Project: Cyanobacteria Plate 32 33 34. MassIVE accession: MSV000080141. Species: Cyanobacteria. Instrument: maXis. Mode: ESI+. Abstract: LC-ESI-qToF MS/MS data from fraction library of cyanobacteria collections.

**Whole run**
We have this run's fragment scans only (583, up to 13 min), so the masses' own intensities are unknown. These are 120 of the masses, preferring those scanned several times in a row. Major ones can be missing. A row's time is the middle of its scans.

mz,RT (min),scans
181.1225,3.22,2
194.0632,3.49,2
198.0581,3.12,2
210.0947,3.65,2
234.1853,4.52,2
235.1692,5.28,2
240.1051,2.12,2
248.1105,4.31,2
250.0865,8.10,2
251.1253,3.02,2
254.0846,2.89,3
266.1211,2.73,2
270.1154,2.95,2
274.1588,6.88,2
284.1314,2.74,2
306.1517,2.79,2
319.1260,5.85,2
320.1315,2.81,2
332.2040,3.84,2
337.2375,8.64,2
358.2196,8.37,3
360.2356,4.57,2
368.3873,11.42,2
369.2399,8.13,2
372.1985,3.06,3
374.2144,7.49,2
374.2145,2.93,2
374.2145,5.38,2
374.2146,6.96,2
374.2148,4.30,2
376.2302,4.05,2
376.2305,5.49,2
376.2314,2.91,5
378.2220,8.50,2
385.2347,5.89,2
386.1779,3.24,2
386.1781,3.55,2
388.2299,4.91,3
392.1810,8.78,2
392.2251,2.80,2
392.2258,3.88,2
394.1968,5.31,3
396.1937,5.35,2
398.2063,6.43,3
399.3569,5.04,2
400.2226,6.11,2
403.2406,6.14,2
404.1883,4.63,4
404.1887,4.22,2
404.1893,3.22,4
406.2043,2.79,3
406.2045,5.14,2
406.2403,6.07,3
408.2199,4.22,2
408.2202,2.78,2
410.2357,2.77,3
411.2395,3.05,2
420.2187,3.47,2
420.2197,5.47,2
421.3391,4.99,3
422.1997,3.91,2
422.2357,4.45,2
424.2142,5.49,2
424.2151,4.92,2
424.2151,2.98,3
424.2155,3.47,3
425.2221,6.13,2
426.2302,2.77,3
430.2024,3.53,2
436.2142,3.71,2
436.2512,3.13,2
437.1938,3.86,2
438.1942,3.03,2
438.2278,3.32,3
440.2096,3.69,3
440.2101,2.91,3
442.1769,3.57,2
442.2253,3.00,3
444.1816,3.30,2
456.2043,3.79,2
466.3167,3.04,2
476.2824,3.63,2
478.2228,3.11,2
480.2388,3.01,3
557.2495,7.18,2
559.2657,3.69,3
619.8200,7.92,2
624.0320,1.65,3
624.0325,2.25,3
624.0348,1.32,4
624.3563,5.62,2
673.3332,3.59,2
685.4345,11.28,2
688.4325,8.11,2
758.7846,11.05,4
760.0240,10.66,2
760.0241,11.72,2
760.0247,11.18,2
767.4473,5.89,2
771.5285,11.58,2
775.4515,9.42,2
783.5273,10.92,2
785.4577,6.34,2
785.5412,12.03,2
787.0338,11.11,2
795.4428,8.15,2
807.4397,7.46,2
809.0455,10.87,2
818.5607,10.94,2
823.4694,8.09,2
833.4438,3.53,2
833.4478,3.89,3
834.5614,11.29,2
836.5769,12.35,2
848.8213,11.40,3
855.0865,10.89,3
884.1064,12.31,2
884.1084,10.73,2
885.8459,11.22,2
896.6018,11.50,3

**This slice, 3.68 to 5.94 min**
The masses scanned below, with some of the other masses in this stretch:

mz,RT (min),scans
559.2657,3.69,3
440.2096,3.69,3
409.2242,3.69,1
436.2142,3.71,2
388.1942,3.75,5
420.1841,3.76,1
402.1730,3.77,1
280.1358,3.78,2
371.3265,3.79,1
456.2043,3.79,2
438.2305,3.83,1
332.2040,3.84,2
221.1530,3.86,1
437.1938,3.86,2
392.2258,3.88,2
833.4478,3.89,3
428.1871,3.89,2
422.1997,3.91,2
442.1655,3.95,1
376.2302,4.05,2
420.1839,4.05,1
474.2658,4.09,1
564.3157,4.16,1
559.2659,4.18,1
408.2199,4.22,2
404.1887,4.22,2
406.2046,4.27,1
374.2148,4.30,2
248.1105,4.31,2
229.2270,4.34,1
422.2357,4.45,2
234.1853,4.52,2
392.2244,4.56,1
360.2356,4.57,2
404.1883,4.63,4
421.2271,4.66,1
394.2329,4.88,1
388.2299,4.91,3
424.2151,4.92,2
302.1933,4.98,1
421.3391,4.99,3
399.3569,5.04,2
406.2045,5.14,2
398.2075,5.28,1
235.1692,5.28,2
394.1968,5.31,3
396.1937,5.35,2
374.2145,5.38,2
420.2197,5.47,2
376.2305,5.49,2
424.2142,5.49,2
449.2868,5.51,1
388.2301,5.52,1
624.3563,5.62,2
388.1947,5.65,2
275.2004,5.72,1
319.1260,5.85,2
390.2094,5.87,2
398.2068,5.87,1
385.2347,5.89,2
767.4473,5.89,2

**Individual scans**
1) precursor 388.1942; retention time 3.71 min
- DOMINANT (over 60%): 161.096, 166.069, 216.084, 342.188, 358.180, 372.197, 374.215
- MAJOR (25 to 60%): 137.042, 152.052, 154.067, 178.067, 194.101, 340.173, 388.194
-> Best ion formula, uncertain: C22H30NO3S+.
Assigned peaks:
388.194 precursor
342.188 C21H28NOS+ loss of CH2O2
340.173 C21H26NOS+ loss of CH4O2
216.084 C13H14NS+
194.101 C11H16NS+
161.096 C11H13O+
137.042 C8H9S+

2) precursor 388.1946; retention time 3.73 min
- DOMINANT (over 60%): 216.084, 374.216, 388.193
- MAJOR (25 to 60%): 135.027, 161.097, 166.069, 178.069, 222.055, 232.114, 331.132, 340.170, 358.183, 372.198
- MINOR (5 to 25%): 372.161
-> Best ion formula, uncertain: C22H30NO3S+.
Assigned peaks:
388.193 precursor
372.161 C21H26NO3S+ loss of CH4
358.183 C21H28NO2S+ loss of CH2O
216.084 C13H14NS+
178.069 C10H12NS+
161.097 C11H13O+
135.027 C8H7S+

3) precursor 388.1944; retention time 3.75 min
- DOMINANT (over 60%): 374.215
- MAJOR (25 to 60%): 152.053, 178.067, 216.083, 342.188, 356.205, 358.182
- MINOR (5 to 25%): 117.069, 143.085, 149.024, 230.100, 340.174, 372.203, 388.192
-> Best ion formula, uncertain: C22H30NO3S+. This scan alone may not settle the call.
Assigned peaks:
388.192 precursor
358.182 C21H28NO2S+ loss of CH2O
342.188 C21H28NOS+ loss of CH2O2
340.174 C21H26NOS+ loss of CH4O2
230.100 C14H16NS+
216.083 C13H14NS+
178.067 C10H12NS+
149.024 C8H5O3+
143.085 C11H11+
117.069 C9H9+

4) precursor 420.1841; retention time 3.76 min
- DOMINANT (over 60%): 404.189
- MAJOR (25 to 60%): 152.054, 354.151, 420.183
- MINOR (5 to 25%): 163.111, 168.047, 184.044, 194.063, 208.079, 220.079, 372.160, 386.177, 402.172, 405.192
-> Precursor loses H2O to 402.172. Ranked ion formulas (unconfirmed): C22H30NO5S+ 0.77. Assuming C22H30NO5S+: fragment formulas: 402.172 C22H28NO4S+, 372.160 C21H26NO3S+, 354.151 C21H24NO2S+, 220.079 C12H14NOS+, 208.079 C11H14NOS+, 194.063 C10H12NOS+, 184.044 C8H10NO2S+, 168.047 C8H10NOS+, 163.111 C11H15O+. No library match.

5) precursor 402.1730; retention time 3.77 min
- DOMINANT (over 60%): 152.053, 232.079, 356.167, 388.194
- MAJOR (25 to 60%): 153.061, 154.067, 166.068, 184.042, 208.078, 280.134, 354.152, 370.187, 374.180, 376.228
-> Precursor loses CH2O2 to 356.167. Ranked ion formulas (unconfirmed): C22H28NO4S+ 0.54. Top candidate: [M+H]+ of C22H27NO4S. Assuming C22H28NO4S+: assigned product ions: 374.180 C21H28NO3S+, 356.167 C21H26NO2S+, 354.152 C21H24NO2S+, 280.134 C18H18NO2+, 232.079 C13H14NOS+, 208.078 C11H14NOS+, 184.042 C8H10NO2S+. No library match.

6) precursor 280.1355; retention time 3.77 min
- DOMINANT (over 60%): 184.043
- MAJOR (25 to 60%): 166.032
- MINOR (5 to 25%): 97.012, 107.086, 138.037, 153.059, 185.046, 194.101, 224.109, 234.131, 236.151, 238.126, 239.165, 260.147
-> Precursor loses CH2O2 to 234.131. Ranked ion formulas (unconfirmed): C15H22NO2S+ 0.56. Top candidate: [M+H]+ of C15H21NO2S. Assuming C15H22NO2S+: peaks explained: 238.126 C13H20NOS+, 234.131 C14H20NS+, 224.109 C12H18NOS+, 194.101 C11H16NS+, 184.043 C8H10NO2S+, 166.032 C8H8NOS+, 138.037 C7H8NS+, 107.086 C8H11+, 97.012 C5H5S+. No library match.

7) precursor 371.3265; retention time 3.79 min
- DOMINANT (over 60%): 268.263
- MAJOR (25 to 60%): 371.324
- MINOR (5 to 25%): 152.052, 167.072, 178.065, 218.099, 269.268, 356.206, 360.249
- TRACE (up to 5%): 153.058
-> Best ion formula, uncertain: C21H43N2O3+.
Assigned peaks:
371.324 precursor
268.263 C17H34NO+

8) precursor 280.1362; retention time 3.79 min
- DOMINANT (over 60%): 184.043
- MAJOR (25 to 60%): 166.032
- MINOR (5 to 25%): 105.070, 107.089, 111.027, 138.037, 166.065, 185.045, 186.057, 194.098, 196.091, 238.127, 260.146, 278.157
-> Ranked ion formulas (unconfirmed): C15H22NO2S+ 0.58. Top candidate: [M+H]+ of C15H21NO2S. Assuming C15H22NO2S+: fragments: 238.127 C13H20NOS+, 194.098 C11H16NS+, 184.043 C8H10NO2S+, 166.032 C8H8NOS+, 138.037 C7H8NS+, 111.027 C6H7S+, 105.070 C8H9+. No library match.

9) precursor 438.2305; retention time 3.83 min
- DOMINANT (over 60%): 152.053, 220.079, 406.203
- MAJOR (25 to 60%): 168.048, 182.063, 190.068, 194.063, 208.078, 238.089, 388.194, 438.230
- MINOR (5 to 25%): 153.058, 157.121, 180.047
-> Precursor loses CH4O to 406.203. Ranked ion formulas (unconfirmed): C23H36NO5S+ 0.76. Top candidate: [M+H]+ of C23H35NO5S. Assuming C23H36NO5S+: fragment formulas: 406.203 C22H32NO4S+, 388.194 C22H30NO3S+, 238.089 C12H16NO2S+, 220.079 C12H14NOS+, 208.078 C11H14NOS+, 194.063 C10H12NOS+, 190.068 C11H12NS+, 182.063 C9H12NOS+, 180.047 C9H10NOS+, 168.048 C8H10NOS+. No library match.

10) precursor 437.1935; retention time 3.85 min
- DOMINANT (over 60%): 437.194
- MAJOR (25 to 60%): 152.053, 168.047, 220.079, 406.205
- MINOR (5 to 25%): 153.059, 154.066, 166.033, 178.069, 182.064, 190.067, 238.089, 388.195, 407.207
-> Best ion formula, uncertain: C24H30NaO6+. This scan alone may not settle the call. Some main peaks are unassigned, so the spectrum may be mixed.

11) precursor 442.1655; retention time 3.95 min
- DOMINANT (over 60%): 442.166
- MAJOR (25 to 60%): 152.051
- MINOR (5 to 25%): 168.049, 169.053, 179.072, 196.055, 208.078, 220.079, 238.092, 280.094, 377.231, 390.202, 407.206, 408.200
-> Best ion formula, uncertain: C22H29NNaO5S+. Another ion of the same compound would help confirm this.
Assigned peaks:
442.166 precursor
280.094 C15H15NNaO3+
220.079 C12H14NOS+
196.055 C10H12O2S+•
169.053 C5H13O4S+

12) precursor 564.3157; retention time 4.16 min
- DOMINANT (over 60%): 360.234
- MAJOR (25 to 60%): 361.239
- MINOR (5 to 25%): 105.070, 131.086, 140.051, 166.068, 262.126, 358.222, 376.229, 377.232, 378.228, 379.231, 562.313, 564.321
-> By mass alone: 131.086 C10H11+, 105.070 C8H9+. Formula: undetermined. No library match.

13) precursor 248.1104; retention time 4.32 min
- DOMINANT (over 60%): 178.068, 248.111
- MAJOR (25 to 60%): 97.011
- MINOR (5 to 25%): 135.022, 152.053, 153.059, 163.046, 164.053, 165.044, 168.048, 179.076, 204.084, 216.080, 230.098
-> Best ion formula, uncertain: C14H18NOS+.
Assigned peaks:
248.111 precursor
204.084 C12H14NS+ loss of C2H4O
179.076 C10H13NS+•
178.068 C10H12NS+ loss of C4H6O
168.048 C8H10NOS+ loss of C6H8
164.053 C9H10NS+ loss of C5H8O
163.046 C9H9NS+•
153.059 C8H11NS+•
97.011 C5H5S+

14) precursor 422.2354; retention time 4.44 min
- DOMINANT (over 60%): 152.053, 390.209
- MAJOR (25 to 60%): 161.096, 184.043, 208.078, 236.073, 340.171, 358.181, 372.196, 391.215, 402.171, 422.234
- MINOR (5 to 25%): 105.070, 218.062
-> Best ion formula, uncertain: C23H36NO4S+.
Assigned peaks:
422.234 precursor
390.209 C22H32NO3S+ loss of CH4O
372.196 C22H30NO2S+
358.181 C21H28NO2S+
340.171 C21H26NOS+
236.073 C12H14NO2S+
208.078 C11H14NOS+
184.043 C8H10NO2S+
161.096 C11H13O+
105.070 C8H9+

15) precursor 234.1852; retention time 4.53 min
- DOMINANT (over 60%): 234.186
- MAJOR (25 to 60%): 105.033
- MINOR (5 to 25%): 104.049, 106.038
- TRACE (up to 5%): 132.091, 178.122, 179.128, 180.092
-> Ion C15H24NO+, likely [M+H]+ of C15H23NO; structure open. Class: Benzene and substituted derivatives.
Assigned peaks:
234.186 precursor
178.122 C11H16NO+ loss of C4H8
105.033 C7H5O+
104.049 C7H6N+
Possible structures for C15H23NO [M+H]+ (probability):
N,N-dibutylbenzamide, CCCCN(CCCC)C(=O)c1ccccc1: 0.51
none of these: 0.49

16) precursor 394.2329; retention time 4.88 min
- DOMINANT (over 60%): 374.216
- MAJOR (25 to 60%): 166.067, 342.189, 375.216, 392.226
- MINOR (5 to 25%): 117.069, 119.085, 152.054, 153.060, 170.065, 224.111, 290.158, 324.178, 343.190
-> By mass alone: 119.085 C9H11+. Formula: undetermined. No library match.

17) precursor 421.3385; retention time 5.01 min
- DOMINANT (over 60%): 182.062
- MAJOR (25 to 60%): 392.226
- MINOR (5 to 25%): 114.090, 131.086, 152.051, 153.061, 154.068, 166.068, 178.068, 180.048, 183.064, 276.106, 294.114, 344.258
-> Best ion formula, uncertain: C23H46N2NaO3+. Another ion of the same compound would help confirm this. Some main peaks are unassigned, so the spectrum may be mixed.

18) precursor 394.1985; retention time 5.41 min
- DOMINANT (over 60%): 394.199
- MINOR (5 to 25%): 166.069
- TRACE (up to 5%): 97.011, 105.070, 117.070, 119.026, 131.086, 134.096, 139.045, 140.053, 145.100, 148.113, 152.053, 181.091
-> By mass alone: 134.096 C9H12N+, 131.086 C10H11+, 117.070 C9H9+, 105.070 C8H9+. Formula: undetermined. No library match.

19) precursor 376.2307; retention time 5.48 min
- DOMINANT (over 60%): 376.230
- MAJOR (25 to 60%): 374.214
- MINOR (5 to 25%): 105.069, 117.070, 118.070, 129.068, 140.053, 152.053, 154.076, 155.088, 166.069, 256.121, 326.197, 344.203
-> Precursor loses CH4O to 344.203. Ranked ion formulas (unconfirmed): C22H34NO2S+ 0.65. Top candidate: [M+H]+ of C22H33NO2S. Assuming C22H34NO2S+: peaks explained: 344.203 C21H30NOS+, 155.088 C9H15S+, 140.053 C7H10NS+, 117.070 C9H9+, 105.069 C8H9+. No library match.

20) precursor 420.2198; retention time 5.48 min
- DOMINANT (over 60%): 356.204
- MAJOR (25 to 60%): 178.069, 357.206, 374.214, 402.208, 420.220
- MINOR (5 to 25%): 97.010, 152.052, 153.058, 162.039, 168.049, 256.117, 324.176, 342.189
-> Best ion formula, uncertain: C23H34NO4S+.
Assigned peaks:
420.220 precursor
402.208 C23H32NO3S+ loss of H2O
374.214 C22H32NO2S+ loss of CH2O2
356.204 C22H30NOS+ loss of CH2O2 + H2O
342.189 C21H28NOS+ loss of C2H6O3
324.176 C21H26NS+
256.117 C16H18NS+
178.069 C10H12NS+
153.058 C5H13O3S+
97.010 C5H5S+

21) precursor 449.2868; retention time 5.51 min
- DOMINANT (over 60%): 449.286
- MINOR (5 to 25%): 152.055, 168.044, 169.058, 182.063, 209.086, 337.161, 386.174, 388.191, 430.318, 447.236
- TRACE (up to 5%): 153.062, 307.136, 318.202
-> Best ion formula, uncertain: C24H42NaO6+. This scan alone may not settle the call.

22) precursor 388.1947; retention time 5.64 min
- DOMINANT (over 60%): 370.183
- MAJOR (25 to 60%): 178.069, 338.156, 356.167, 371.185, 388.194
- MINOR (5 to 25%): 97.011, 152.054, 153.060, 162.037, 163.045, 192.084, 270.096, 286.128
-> Best ion formula, uncertain: C22H30NO3S+.
Assigned peaks:
388.194 precursor
370.183 C22H28NO2S+ loss of H2O
356.167 C21H26NO2S+ loss of CH4O
338.156 C21H24NOS+
286.128 C17H20NOS+
270.096 C16H16NOS+
192.084 C11H14NS+
178.069 C10H12NS+
163.045 C9H9NS+•
162.037 C9H8NS+
153.060 C8H11NS+•
97.011 C5H5S+

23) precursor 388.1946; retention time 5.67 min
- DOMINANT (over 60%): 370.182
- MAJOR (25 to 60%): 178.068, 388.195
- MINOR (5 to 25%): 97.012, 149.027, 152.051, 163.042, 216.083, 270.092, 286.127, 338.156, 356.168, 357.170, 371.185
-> Best ion formula, uncertain: C22H30NO3S+.
Assigned peaks:
388.195 precursor
370.182 C22H28NO2S+ loss of H2O
356.168 C21H26NO2S+ loss of CH4O
338.156 C21H24NOS+
286.127 C17H20NOS+
216.083 C13H14NS+
178.068 C10H12NS+
163.042 C6H11O3S+
149.027 C5H9O3S+
97.012 C5H5S+

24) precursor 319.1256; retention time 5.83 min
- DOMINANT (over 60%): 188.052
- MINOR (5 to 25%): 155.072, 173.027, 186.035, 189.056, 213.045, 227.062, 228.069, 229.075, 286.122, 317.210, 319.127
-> Ranked ion formulas (unconfirmed): C17H17F2N2O2+ 0.53. Top candidate: [M+H]+ of C17H16F2N2O2. Assuming C17H17F2N2O2+: peaks explained: 286.122 C17H17FNO2+, 213.045 C12H6FN2O+, 188.052 C8H8F2NO2+. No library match.

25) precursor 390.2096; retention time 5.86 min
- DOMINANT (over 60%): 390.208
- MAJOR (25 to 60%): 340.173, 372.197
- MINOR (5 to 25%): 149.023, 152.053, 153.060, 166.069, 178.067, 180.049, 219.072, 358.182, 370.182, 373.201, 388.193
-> Best ion formula, uncertain: C22H32NO3S+. This scan alone may not settle the call.
Assigned peaks:
390.208 precursor
372.197 C22H30NO2S+ loss of H2O
358.182 C21H28NO2S+ loss of CH4O
340.173 C21H26NOS+
219.072 C12H13NOS+•
180.049 C9H10NOS+
178.067 C10H12NS+
153.060 C8H11NS+•
149.023 C8H5O3+

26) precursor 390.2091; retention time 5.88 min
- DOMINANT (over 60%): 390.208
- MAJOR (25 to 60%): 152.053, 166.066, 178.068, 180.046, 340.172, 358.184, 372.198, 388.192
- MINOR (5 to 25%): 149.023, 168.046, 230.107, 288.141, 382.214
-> Best ion formula, uncertain: C22H32NO3S+. This scan alone may not settle the call.
Assigned peaks:
390.208 precursor
372.198 C22H30NO2S+ loss of H2O
358.184 C21H28NO2S+ loss of CH4O
340.172 C21H26NOS+
288.141 C17H22NOS+
180.046 C9H10NOS+
178.068 C10H12NS+
149.023 C8H5O3+

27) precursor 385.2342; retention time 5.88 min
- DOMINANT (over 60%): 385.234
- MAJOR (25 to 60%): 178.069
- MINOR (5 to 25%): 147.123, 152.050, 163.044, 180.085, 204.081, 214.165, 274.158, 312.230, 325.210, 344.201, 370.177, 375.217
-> Best ion formula, uncertain: C22H34NaO4+. This scan alone may not settle the call. Some main peaks are unassigned, so the spectrum may be mixed.

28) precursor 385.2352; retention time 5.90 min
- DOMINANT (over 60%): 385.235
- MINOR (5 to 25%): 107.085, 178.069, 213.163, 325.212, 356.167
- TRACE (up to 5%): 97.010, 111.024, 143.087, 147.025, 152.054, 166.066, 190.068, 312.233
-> Ion C22H34NaO4+, likely [M+Na]+ of C22H34O4; structure open.

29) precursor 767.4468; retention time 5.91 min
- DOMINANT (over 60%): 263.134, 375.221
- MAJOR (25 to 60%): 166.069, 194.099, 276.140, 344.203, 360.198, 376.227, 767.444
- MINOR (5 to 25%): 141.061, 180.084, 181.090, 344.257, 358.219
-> Formula: undetermined. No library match.

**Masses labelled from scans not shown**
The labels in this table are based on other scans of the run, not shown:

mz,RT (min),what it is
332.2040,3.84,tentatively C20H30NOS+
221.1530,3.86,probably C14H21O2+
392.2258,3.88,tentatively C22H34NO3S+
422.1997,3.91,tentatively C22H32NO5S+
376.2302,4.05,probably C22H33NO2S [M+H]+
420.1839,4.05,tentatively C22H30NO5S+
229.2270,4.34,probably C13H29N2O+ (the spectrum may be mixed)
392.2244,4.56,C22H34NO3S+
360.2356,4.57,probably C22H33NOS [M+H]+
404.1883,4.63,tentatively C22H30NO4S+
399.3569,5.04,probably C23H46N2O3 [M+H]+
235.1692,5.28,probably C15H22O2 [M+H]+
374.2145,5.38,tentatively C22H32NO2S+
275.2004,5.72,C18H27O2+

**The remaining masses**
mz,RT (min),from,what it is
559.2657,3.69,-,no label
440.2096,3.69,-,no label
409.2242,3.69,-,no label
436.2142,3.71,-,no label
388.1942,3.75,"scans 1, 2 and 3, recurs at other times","tentatively C22H30NO3S+ (perhaps background, or a peak's tail)"
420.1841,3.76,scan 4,no label
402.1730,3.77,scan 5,no label
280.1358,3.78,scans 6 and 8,no label
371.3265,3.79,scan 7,tentatively C21H43N2O3+
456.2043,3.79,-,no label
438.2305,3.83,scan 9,no label
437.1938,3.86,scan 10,tentatively C24H30NaO6+ (the spectrum may be mixed)
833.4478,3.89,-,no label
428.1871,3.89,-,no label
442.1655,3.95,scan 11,tentatively C22H29NNaO5S+
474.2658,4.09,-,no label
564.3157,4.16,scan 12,no label
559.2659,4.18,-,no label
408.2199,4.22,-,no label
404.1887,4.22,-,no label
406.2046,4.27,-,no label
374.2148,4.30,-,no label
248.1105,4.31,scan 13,tentatively C14H18NOS+
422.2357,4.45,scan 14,tentatively C23H36NO4S+
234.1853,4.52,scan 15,probably C15H23NO [M+H]+
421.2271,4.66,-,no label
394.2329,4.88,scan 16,no label
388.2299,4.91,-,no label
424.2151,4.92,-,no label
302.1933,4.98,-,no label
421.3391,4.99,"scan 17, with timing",probably [M+Na]+ of the molecule that gives 399.3569 (C23H46N2O3)
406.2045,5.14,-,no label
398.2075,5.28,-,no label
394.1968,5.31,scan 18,no label
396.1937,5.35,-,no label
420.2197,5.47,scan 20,tentatively C23H34NO4S+
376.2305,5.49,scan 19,no label
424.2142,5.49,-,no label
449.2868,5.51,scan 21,tentatively C24H42NaO6+
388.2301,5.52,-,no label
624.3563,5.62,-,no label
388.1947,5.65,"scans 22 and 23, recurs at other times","tentatively C22H30NO3S+ (perhaps background, or a peak's tail)"
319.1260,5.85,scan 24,no label
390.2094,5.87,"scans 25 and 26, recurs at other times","tentatively C22H32NO3S+ (perhaps background, or a peak's tail)"
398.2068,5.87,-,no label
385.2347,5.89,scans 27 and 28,probably C22H34O4 [M+Na]+
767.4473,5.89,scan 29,no label

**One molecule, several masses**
- At 5.04 min, 2 masses probably come from one molecule, C23H46N2O3: 399.3569 [M+H]+ and 421.3391 [M+Na]+.